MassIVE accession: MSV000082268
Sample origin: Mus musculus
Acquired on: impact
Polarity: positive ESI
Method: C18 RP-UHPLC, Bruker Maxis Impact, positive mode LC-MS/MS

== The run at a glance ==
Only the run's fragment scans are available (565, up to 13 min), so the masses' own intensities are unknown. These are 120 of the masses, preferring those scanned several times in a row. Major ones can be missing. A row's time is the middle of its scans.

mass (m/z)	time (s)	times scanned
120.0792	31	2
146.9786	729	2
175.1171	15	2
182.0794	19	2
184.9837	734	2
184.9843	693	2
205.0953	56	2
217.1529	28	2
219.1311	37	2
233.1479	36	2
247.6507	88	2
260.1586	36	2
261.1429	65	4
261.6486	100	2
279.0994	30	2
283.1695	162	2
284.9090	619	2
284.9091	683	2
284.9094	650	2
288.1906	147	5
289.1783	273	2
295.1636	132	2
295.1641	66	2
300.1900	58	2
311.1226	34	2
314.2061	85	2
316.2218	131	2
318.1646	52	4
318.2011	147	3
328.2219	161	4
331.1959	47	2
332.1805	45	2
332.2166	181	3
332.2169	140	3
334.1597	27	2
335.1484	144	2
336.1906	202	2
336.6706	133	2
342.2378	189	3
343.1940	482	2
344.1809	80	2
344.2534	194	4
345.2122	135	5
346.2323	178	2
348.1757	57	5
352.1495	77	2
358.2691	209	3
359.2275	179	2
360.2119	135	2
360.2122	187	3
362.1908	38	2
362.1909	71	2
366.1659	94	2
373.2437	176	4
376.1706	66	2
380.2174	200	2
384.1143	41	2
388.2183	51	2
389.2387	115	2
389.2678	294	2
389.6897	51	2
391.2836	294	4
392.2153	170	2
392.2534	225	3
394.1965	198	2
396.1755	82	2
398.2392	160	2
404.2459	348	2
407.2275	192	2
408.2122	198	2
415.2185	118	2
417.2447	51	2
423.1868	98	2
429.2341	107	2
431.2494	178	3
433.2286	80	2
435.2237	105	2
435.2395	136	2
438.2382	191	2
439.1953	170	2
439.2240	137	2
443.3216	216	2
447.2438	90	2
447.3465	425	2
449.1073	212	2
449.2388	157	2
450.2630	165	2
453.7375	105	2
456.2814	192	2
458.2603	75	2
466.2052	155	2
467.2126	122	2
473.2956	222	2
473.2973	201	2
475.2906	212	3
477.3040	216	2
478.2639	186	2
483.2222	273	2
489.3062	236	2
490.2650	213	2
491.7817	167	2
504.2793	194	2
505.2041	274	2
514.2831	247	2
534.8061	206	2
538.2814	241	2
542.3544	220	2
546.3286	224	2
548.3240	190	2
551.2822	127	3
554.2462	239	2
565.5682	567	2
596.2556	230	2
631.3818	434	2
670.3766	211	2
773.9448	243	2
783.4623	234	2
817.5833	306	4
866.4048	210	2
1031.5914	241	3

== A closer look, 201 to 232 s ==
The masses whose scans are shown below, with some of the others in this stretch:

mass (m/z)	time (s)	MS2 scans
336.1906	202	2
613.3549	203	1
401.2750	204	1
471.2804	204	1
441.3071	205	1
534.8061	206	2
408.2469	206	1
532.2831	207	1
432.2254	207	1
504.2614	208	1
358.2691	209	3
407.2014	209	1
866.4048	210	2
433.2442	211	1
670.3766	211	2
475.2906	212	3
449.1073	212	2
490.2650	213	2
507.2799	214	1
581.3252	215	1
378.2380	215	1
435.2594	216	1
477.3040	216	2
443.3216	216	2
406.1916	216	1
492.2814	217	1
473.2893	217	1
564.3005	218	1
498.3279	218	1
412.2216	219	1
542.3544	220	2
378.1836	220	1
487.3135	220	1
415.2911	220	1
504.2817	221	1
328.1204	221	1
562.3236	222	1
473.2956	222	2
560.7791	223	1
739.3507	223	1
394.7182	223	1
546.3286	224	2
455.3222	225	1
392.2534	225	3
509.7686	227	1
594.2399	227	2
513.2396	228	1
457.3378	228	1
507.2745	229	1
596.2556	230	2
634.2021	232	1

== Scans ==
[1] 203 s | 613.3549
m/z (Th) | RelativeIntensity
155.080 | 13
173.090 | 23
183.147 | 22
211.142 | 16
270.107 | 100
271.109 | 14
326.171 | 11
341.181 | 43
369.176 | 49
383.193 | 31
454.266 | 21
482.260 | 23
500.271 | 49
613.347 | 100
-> Tentative composition C28H49N6O9+. Confidence 0.66.
Peak formulas, by exact mass:
613.347 = precursor
454.266 = C26H36N3O4+
369.176 = C16H25N4O6+
341.181 = C15H25N4O5+
270.107 = C11H16N3O5+
211.142 = C11H19N2O2+
183.147 = C10H19N2O+
173.090 = C7H13N2O3+
155.080 = C7H11N2O2+

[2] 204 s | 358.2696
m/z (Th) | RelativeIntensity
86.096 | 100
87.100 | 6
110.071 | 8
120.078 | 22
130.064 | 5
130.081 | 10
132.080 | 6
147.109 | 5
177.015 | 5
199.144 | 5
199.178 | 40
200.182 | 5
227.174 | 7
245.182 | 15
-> Likely formula C18H35N3O4 ([M+H]+, ion C18H36N3O4+). Confidence 0.94.
Peak formulas, by exact mass:
245.182 = C12H25N2O3+
227.174 = C12H23N2O2+
199.178 = C11H23N2O+
199.144 = C15H19+
132.080 = C9H10N+
130.064 = C9H8N+
110.071 = C5H8N3+
86.096 = C5H12N+
Ranked candidates for C18H35N3O4 [M+H]+:
Leu-leu-leu, CC(C)CC(N)C(=O)NC(CC(C)C)C(=O)NC(CC(C)C)C(=O)O 0.15
Ile-Ile-Ile, CCC(C)C(N)C(=O)NC(C(=O)NC(C(=O)O)C(C)CC)C(C)CC 0.04
other 0.81

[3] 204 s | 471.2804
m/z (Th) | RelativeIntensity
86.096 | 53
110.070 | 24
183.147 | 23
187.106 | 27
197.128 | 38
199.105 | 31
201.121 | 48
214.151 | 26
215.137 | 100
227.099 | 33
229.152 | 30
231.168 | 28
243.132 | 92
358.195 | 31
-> Tentative composition C22H39N4O7+. Confidence 0.53.
Peak formulas, by exact mass:
243.132 = C11H19N2O4+
231.168 = C11H23N2O3+
229.152 = C11H21N2O3+
227.099 = C10H15N2O4+
215.137 = C10H19N2O3+
214.151 = C10H20N3O2+
201.121 = C9H17N2O3+
199.105 = C9H15N2O3+
197.128 = C10H17N2O2+
187.106 = C8H15N2O3+
183.147 = C10H19N2O+
110.070 = C5H8N3+
86.096 = C5H12N+

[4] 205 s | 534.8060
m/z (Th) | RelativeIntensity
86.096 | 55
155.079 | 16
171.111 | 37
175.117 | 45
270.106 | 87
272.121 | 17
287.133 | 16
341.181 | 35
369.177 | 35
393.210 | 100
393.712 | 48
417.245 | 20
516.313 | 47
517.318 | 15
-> Low-mass fragments fit 86.096 C5H12N+.

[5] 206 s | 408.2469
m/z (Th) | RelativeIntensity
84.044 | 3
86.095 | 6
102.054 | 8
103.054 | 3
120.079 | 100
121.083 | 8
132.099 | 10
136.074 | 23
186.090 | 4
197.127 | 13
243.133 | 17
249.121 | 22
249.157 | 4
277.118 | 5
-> Likely formula C21H33N3O5 ([M+H]+, ion C21H34N3O5+). A better scan would help confirm this. Confidence 0.73.
Peak formulas, by exact mass:
277.118 = C14H17N2O4+
249.157 = C14H21N2O2+
249.121 = C13H17N2O3+
243.133 = C11H19N2O4+
197.127 = C10H17N2O2+
186.090 = C12H12NO+
132.099 = C6H14NO2+
102.054 = C4H8NO2+
86.095 = C5H12N+

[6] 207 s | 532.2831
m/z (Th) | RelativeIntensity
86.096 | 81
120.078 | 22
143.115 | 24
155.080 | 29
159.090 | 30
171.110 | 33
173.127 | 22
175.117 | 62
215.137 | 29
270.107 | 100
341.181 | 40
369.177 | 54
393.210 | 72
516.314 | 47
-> Low-mass fragments fit 86.096 C5H12N+.

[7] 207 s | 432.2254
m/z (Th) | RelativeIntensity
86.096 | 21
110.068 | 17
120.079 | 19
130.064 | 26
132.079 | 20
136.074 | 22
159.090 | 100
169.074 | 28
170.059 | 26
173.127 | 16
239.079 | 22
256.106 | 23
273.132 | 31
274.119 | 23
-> Tentatively CC(C)CC(NC(=O)C(N)Cc1c[nH]c2ccccc12)C(=O)NC(CC(N)=O)C(=O)O or a related isomer (C21H29N5O5, [M+H]+). Confidence 0.51.
Peak formulas, by exact mass:
274.119 = C19H16NO+
273.132 = C14H17N4O2+
256.106 = C14H14N3O2+
239.079 = C14H11N2O2+
173.127 = C8H17N2O2+
170.059 = C11H8NO+
169.074 = C11H9N2+
159.090 = C10H11N2+
132.079 = C9H10N+
130.064 = C9H8N+
86.096 = C5H12N+

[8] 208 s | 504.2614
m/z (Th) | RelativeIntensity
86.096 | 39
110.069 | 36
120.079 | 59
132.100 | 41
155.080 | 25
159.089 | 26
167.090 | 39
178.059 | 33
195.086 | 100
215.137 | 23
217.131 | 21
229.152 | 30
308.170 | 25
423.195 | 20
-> Low-mass fragments fit 86.096 C5H12N+.

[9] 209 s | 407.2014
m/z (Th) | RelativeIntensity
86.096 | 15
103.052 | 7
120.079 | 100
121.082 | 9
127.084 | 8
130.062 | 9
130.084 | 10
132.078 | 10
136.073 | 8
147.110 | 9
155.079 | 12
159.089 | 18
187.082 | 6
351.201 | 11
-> Tentative formulas, best first: C17H31N2O9+, score 0.23. Low-mass fragments fit 147.110 C6H15N2O2+, 86.096 C5H12N+.

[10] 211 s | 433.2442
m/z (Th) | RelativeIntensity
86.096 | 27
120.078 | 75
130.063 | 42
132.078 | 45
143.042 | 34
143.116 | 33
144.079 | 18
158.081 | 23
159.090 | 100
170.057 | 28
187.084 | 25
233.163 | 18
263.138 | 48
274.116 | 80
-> Tentative composition C22H33N4O5+. Confidence 0.69.
Peak formulas, by exact mass:
274.116 = C14H16N3O3+
233.163 = C14H21N2O+
187.084 = C11H11N2O+
159.090 = C10H11N2+
144.079 = C10H10N+
143.116 = C7H15N2O+
143.042 = C5H7N2O3+
132.078 = C9H10N+
130.063 = C9H8N+
86.096 = C5H12N+

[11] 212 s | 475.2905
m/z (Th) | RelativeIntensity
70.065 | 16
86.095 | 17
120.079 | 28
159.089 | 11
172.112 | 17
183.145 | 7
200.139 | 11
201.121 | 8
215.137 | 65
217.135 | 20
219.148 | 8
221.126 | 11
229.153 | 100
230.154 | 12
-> Likely formula C25H38N4O5 ([M+H]+, ion C25H39N4O5+). Confidence 0.94.
Peak formulas, by exact mass:
229.153 = C11H21N2O3+
221.126 = C12H17N2O2+
219.148 = C13H19N2O+
215.137 = C10H19N2O3+
201.121 = C9H17N2O3+
172.112 = C12H14N+
159.089 = C10H11N2+
86.095 = C5H12N+
70.065 = C4H8N+

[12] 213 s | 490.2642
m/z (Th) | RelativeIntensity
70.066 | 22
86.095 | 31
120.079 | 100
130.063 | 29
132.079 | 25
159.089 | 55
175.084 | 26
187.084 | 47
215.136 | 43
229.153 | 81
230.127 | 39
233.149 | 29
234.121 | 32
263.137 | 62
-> Likely formula C24H35N5O6 ([M+H]+, ion C24H36N5O6+). Confidence 0.94.
Peak formulas, by exact mass:
263.137 = C14H19N2O3+
234.121 = C12H16N3O2+
230.127 = C13H16N3O+
229.153 = C11H21N2O3+
215.136 = C10H19N2O3+
187.084 = C11H11N2O+
175.084 = C10H11N2O+
159.089 = C10H11N2+
132.079 = C9H10N+
130.063 = C9H8N+
86.095 = C5H12N+
70.066 = C4H8N+

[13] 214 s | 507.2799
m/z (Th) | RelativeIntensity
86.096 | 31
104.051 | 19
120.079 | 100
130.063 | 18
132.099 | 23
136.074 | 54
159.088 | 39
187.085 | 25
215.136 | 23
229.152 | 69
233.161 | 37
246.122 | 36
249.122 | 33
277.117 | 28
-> Likely formula C25H38N4O7 ([M+H]+, ion C25H39N4O7+). Confidence 0.89.
Peak formulas, by exact mass:
277.117 = C14H17N2O4+
249.122 = C13H17N2O3+
246.122 = C13H16N3O2+
233.161 = C14H21N2O+
229.152 = C11H21N2O3+
215.136 = C10H19N2O3+
187.085 = C11H11N2O+
130.063 = C9H8N+
86.096 = C5H12N+

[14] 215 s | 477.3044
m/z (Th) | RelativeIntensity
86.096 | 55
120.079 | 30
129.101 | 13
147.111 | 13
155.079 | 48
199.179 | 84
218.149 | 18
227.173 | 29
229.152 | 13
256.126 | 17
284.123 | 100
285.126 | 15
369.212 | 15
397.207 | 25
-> Tentative formulas, best first: C25H41N4O5+, score 0.19. Low-mass fragments fit 86.096 C5H12N+.

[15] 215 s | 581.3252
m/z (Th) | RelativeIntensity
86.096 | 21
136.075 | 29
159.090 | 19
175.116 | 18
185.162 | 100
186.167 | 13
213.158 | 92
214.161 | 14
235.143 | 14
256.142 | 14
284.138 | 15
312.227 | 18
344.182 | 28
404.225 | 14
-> Low-mass fragments fit 86.096 C5H12N+.

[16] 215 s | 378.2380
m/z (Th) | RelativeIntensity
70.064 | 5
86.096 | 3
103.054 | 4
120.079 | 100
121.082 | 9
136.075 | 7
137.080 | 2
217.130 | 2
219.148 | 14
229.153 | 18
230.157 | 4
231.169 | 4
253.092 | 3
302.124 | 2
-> Likely formula C20H31N3O4 ([M+H]+, ion C20H32N3O4+). Confidence 0.97.
Peak formulas, by exact mass:
229.153 = C11H21N2O3+
219.148 = C13H19N2O+
70.064 = C4H8N+
Ranked candidates for C20H31N3O4 [M+H]+:
Phe-Val-Ile, CCC(C)C(NC(=O)C(NC(=O)C(N)Cc1ccccc1)C(C)C)C(=O)O 0.05
Phe-Leu-Val, CC(C)CC(NC(=O)C(N)Cc1ccccc1)C(=O)NC(C(=O)O)C(C)C 0.05
Phe-Ile-Val, CCC(C)C(NC(=O)C(N)Cc1ccccc1)C(=O)NC(C(=O)O)C(C)C 0.04
other 0.86

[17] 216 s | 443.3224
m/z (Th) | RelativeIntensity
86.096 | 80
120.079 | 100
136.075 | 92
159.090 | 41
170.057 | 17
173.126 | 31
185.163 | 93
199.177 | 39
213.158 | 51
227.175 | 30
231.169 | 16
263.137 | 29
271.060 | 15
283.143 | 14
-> Likely formula C22H42N4O5 ([M+H]+, ion C22H43N4O5+). Confidence 0.88. Likely class: Polypeptides.
Peak formulas, by exact mass:
231.169 = C11H23N2O3+
227.175 = C12H23N2O2+
213.158 = C11H21N2O2+
199.177 = C11H23N2O+
185.163 = C10H21N2O+
173.126 = C8H17N2O2+
159.090 = C10H11N2+
86.096 = C5H12N+

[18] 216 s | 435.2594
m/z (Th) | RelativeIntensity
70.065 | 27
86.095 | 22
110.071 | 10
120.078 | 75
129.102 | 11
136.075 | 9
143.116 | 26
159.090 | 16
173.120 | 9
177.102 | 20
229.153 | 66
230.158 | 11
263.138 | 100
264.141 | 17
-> Likely formula C22H34N4O5 ([M+H]+, ion C22H35N4O5+). Confidence 0.93. Likely class: Polypeptides. A better scan would help confirm this.
Peak formulas, by exact mass:
229.153 = C11H21N2O3+
177.102 = C10H13N2O+
159.090 = C10H11N2+
143.116 = C7H15N2O+
129.102 = C6H13N2O+
86.095 = C5H12N+
70.065 = C4H8N+
Ranked candidates for C22H34N4O5 [M+H]+:
CC(C)CC(NC(=O)C(Cc1ccccc1)NC(=O)CN)C(=O)NC(C(=O)O)C(C)C (in silico) 0.16
other 0.84

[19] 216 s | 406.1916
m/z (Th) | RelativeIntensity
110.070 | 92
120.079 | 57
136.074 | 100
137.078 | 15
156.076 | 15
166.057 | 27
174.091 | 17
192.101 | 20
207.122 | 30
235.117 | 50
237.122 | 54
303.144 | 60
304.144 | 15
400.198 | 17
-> Unassigned.

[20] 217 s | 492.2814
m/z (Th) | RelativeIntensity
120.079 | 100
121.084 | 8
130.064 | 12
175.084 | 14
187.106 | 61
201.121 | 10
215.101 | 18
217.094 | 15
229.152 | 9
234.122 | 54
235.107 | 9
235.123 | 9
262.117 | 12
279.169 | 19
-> Likely formula C24H37N5O6 ([M+H]+, ion C24H38N5O6+). A better scan would help confirm this. Confidence 0.78.
Peak formulas, by exact mass:
262.117 = C13H16N3O3+
234.122 = C12H16N3O2+
229.152 = C11H21N2O3+
217.094 = C12H13N2O2+
215.101 = C9H15N2O4+
201.121 = C9H17N2O3+
187.106 = C8H15N2O3+
130.064 = C9H8N+
Ranked candidates for C24H37N5O6 [M+H]+:
CCC(C)C(NC(=O)C(NC(=O)C(CC(N)=O)NC(=O)C(N)Cc1ccccc1)C(C)C)C(=O)O (in silico) 0.07
CC(C)CC(NC(=O)C(NC(=O)C(CC(N)=O)NC(=O)C(N)Cc1ccccc1)C(C)C)C(=O)O (in silico) 0.05
other 0.88

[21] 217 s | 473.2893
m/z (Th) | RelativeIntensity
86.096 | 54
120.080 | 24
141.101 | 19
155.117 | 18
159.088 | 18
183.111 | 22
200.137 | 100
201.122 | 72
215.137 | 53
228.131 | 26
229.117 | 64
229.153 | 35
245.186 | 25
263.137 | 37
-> Low-mass fragments fit 86.096 C5H12N+.

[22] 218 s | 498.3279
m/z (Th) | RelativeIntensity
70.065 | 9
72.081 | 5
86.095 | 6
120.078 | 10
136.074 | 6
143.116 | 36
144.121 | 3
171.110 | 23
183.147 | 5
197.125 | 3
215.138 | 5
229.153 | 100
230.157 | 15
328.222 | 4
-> Likely formula C24H43N5O6 ([M+H]+, ion C24H44N5O6+). Confidence 0.90.
Peak formulas, by exact mass:
229.153 = C11H21N2O3+
215.138 = C10H19N2O3+
183.147 = C10H19N2O+
171.110 = C8H15N2O2+
143.116 = C7H15N2O+
86.095 = C5H12N+
72.081 = C4H10N+
70.065 = C4H8N+

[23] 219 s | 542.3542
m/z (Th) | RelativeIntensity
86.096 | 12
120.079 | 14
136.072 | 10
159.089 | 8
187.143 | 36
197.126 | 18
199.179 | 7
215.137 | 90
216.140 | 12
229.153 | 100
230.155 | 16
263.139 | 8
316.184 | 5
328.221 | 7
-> Likely formula C26H47N5O7 ([M+H]+, ion C26H48N5O7+). Confidence 0.97.
Peak formulas, by exact mass:
328.221 = C16H30N3O4+
316.184 = C14H26N3O5+
229.153 = C11H21N2O3+
215.137 = C10H19N2O3+
199.179 = C11H23N2O+
197.126 = C10H17N2O2+
187.143 = C9H19N2O2+
159.089 = C10H11N2+
86.096 = C5H12N+

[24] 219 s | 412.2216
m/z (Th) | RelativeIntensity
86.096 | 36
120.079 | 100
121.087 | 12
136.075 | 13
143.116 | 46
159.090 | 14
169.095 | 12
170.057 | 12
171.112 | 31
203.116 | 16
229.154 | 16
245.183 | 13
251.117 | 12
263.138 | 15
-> Likely formula C23H29N3O4 ([M+H]+, ion C23H30N3O4+). Confidence 0.74.
Peak formulas, by exact mass:
263.138 = C14H19N2O3+
251.117 = C16H15N2O+
203.116 = C12H15N2O+
171.112 = C8H15N2O2+
170.057 = C11H8NO+
169.095 = C8H13N2O2+
159.090 = C10H11N2+
143.116 = C7H15N2O+
86.096 = C5H12N+
Ranked candidates for C23H29N3O4 [M+H]+:
Phe-Val-Phe, CC(C)C(NC(=O)C(N)Cc1ccccc1)C(=O)NC(Cc1ccccc1)C(=O)O 0.12
Val-Phe-Phe, CC(C)C(N)C(=O)NC(Cc1ccccc1)C(=O)NC(Cc1ccccc1)C(=O)O 0.07
other 0.81

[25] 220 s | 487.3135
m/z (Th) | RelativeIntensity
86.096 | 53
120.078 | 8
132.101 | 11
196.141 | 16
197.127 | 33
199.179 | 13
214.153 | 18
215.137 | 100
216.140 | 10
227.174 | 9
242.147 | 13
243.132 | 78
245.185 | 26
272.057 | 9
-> Likely formula C23H42N4O7 ([M+H]+, ion C23H43N4O7+). Confidence 0.96.
Peak formulas, by exact mass:
243.132 = C11H19N2O4+
242.147 = C11H20N3O3+
227.174 = C12H23N2O2+
215.137 = C10H19N2O3+
214.153 = C10H20N3O2+
199.179 = C11H23N2O+
197.127 = C10H17N2O2+
196.141 = C10H18N3O+
132.101 = C6H14NO2+
86.096 = C5H12N+

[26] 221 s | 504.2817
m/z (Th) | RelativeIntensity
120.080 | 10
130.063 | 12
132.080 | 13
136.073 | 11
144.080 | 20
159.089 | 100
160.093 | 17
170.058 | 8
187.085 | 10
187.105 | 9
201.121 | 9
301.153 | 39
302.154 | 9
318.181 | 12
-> Low-mass fragments fit 144.080 C10H10N+, 132.080 C9H10N+.

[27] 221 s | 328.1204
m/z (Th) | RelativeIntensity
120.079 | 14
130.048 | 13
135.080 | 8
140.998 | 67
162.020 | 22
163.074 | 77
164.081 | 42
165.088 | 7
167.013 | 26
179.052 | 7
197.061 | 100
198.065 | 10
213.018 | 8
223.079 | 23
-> Likely formula C15H21NO5S ([M+H]+, ion C15H22NO5S+). Confidence 0.98. Likely class: Carboxylic acids and derivatives.
Peak formulas, by exact mass:
213.018 = C9H9O4S+
197.061 = C10H13O2S+
179.052 = C10H11OS+
167.013 = C8H7O2S+
165.088 = C10H13O2+
163.074 = C10H11O2+
162.020 = C5H8NO3S+
140.998 = C6H5O2S+
135.080 = C9H11O+
130.048 = C5H8NO3+

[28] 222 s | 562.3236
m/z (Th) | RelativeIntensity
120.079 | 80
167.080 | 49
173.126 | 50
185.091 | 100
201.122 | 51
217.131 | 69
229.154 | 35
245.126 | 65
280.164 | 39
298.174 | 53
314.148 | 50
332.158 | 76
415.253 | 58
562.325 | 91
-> Unknown.

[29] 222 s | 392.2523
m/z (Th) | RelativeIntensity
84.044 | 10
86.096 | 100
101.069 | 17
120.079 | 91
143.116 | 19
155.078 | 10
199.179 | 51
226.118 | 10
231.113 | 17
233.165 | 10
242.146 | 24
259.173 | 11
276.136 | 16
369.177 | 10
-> Tentatively Phe-Leu-Ile, CCC(C)C(NC(=O)C(CC(C)C)NC(=O)C(N)Cc1ccccc1)C(=O)O or a related isomer (C21H33N3O4, [M+H]+). Confidence 0.52. Likely class: Polypeptides. A better scan would help confirm this.
Peak formulas, by exact mass:
242.146 = C11H20N3O3+
231.113 = C18H15+
226.118 = C10H16N3O3+
199.179 = C11H23N2O+
143.116 = C7H15N2O+
101.069 = C4H9N2O+
86.096 = C5H12N+
84.044 = C4H6NO+

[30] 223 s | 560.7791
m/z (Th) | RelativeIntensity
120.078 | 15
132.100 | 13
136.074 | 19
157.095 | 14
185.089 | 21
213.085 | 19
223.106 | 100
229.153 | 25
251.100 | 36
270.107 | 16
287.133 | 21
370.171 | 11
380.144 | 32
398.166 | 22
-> Not annotated.

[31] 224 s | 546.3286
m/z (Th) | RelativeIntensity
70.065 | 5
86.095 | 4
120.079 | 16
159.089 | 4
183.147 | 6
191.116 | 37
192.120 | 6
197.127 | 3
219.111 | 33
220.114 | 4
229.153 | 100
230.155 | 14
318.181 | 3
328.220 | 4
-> Likely formula C28H43N5O6 ([M+H]+, ion C28H44N5O6+). Confidence 0.86. Likely class: Polypeptides.
Peak formulas, by exact mass:
328.220 = C16H30N3O4+
229.153 = C11H21N2O3+
219.111 = C12H15N2O2+
191.116 = C11H15N2O+
183.147 = C10H19N2O+
159.089 = C10H11N2+
70.065 = C4H8N+

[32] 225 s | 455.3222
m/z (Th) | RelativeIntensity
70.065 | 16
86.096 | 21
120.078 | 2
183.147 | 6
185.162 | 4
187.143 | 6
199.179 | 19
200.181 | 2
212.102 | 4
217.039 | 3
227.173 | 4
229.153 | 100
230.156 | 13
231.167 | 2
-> Ion formula C23H43N4O5+; adduct and structure open. Confidence 1.00. Likely class: Polypeptides.
Peak formulas, by exact mass:
229.153 = C11H21N2O3+
227.173 = C12H23N2O2+
212.102 = C9H14N3O3+
199.179 = C11H23N2O+
187.143 = C9H19N2O2+
185.162 = C10H21N2O+
183.147 = C10H19N2O+
86.096 = C5H12N+
70.065 = C4H8N+

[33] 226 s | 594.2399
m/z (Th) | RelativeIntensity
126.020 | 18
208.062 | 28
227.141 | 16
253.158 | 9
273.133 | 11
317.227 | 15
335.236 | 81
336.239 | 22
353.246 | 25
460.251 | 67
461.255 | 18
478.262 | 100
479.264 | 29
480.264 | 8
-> Likely formula C26H43NO10S2 ([M+H]+, ion C26H44NO10S2+). Confidence 0.86. Likely class: Steroids and steroid derivatives.
Peak formulas, by exact mass:
227.141 = C16H19O+
208.062 = C7H14NO4S+
126.020 = C2H8NO3S+
Ranked candidates for C26H43NO10S2 [M+H]+:
CC(CCC(=O)NCCS(=O)(=O)O)C1CCC2C3C(=O)CC4CC(OS(=O)(=O)O)CCC4(C)C3CC(O)C12C (in silico) 0.04
CC(CCC(=O)NCCS(=O)(=O)O)C1CCC2C3C(OS(=O)(=O)O)CC4CC(=O)CCC4(C)C3CC(O)C12C (in silico) 0.03
CC(CCC(=O)NCCS(=O)(=O)O)C1CCC2C3C(O)CC4CC(=O)CCC4(C)C3CC(OS(=O)(=O)O)C12C (in silico) 0.03
other 0.90

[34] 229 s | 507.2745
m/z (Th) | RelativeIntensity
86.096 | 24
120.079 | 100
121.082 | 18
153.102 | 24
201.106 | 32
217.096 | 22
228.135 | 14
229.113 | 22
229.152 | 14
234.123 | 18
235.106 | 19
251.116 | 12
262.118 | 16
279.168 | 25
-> Likely formula C25H38N4O7 ([M+H]+, ion C25H39N4O7+). Confidence 0.74.
Peak formulas, by exact mass:
279.168 = C15H23N2O3+
251.116 = C16H15N2O+
235.106 = C12H15N2O3+
229.152 = C11H21N2O3+
229.113 = C5H17N4O6+
228.135 = C15H18NO+
217.096 = C12H13N2O2+
153.102 = C8H13N2O+
86.096 = C5H12N+

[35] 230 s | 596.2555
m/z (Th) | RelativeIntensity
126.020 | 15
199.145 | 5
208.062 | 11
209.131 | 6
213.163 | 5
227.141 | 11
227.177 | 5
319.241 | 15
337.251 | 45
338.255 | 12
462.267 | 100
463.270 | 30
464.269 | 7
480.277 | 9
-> Tentatively 3-Sulfocholyltaurine, CC(CCC(=O)NCCS(=O)(=O)O)C1CCC2C3C(O)CC4CC(OS(=O)(=O)O)CCC4(C)C3CC(O)C12C or a related isomer (C26H45NO10S2, [M+H]+). Confidence 0.53. Likely class: Steroids and steroid derivatives.
Peak formulas, by exact mass:
227.177 = C17H23+
227.141 = C16H19O+
213.163 = C16H21+
209.131 = C16H17+
208.062 = C7H14NO4S+
199.145 = C15H19+
126.020 = C2H8NO3S+
Ranked candidates for C26H45NO10S2 [M+H]+:
3-Sulfocholyltaurine, CC(CCC(=O)NCCS(=O)(=O)O)C1CCC2C3C(O)CC4CC(OS(=O)(=O)O)CCC4(C)C3CC(O)C12C 0.40
CC(CCC(=O)NCCS(=O)(=O)O)C1CCC2C3C(OS(=O)(=O)O)CC4CC(O)CCC4(C)C3CC(O)C12C 0.13
CC(CCC(=O)NCCS(=O)(=O)O)C1CCC2C3C(OS(=O)(=O)O)C(O)C4CC(O)CCC4(C)C3CCC12C 0.06
other 0.41

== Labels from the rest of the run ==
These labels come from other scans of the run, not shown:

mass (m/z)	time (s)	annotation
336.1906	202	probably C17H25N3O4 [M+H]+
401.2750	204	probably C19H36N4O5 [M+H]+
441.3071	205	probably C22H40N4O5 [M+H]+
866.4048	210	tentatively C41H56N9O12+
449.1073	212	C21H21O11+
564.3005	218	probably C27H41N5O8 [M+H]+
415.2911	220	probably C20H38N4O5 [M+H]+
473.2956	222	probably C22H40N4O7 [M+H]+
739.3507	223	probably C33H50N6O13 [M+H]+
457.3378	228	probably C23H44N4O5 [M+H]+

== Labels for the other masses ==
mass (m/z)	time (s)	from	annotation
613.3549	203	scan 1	tentatively C28H49N6O9+
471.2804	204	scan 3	tentatively C22H39N4O7+
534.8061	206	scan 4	unknown
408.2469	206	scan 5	probably C21H33N3O5 [M+H]+
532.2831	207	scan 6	unknown
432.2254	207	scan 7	tentatively CC(C)CC(NC(=O)C(N)Cc1c[nH]c2ccccc12)C(=O)NC(CC(N)=O)C(=O)O or an isomer, C21H29N5O5 [M+H]+
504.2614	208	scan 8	unknown
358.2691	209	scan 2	probably C18H35N3O4 [M+H]+
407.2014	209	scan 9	unknown
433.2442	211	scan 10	tentatively C22H33N4O5+
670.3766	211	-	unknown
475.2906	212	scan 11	probably C25H38N4O5 [M+H]+
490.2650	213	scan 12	probably C24H35N5O6 [M+H]+
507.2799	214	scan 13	probably C25H38N4O7 [M+H]+
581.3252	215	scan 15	unknown
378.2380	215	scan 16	probably C20H31N3O4 [M+H]+
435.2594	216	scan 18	probably C22H34N4O5 [M+H]+
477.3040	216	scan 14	unknown
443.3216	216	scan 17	probably C22H42N4O5 [M+H]+
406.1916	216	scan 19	unknown
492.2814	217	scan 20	probably C24H37N5O6 [M+H]+
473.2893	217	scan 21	unknown
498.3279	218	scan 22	probably C24H43N5O6 [M+H]+
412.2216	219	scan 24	probably C23H29N3O4 [M+H]+
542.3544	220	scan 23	probably C26H47N5O7 [M+H]+
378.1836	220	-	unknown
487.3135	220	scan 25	probably C23H42N4O7 [M+H]+
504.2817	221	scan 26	unknown
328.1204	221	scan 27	probably C15H21NO5S [M+H]+
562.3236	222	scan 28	unknown
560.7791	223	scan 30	unknown
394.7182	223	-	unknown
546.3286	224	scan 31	probably C28H43N5O6 [M+H]+
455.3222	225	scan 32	C23H43N4O5+
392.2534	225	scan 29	tentatively Phe-Leu-Ile or an isomer, C21H33N3O4 [M+H]+
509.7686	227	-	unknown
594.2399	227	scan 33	probably C26H43NO10S2 [M+H]+
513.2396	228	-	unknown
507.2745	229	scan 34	probably C25H38N4O7 [M+H]+
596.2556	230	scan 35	tentatively 3-Sulfocholyltaurine or an isomer, C26H45NO10S2 [M+H]+
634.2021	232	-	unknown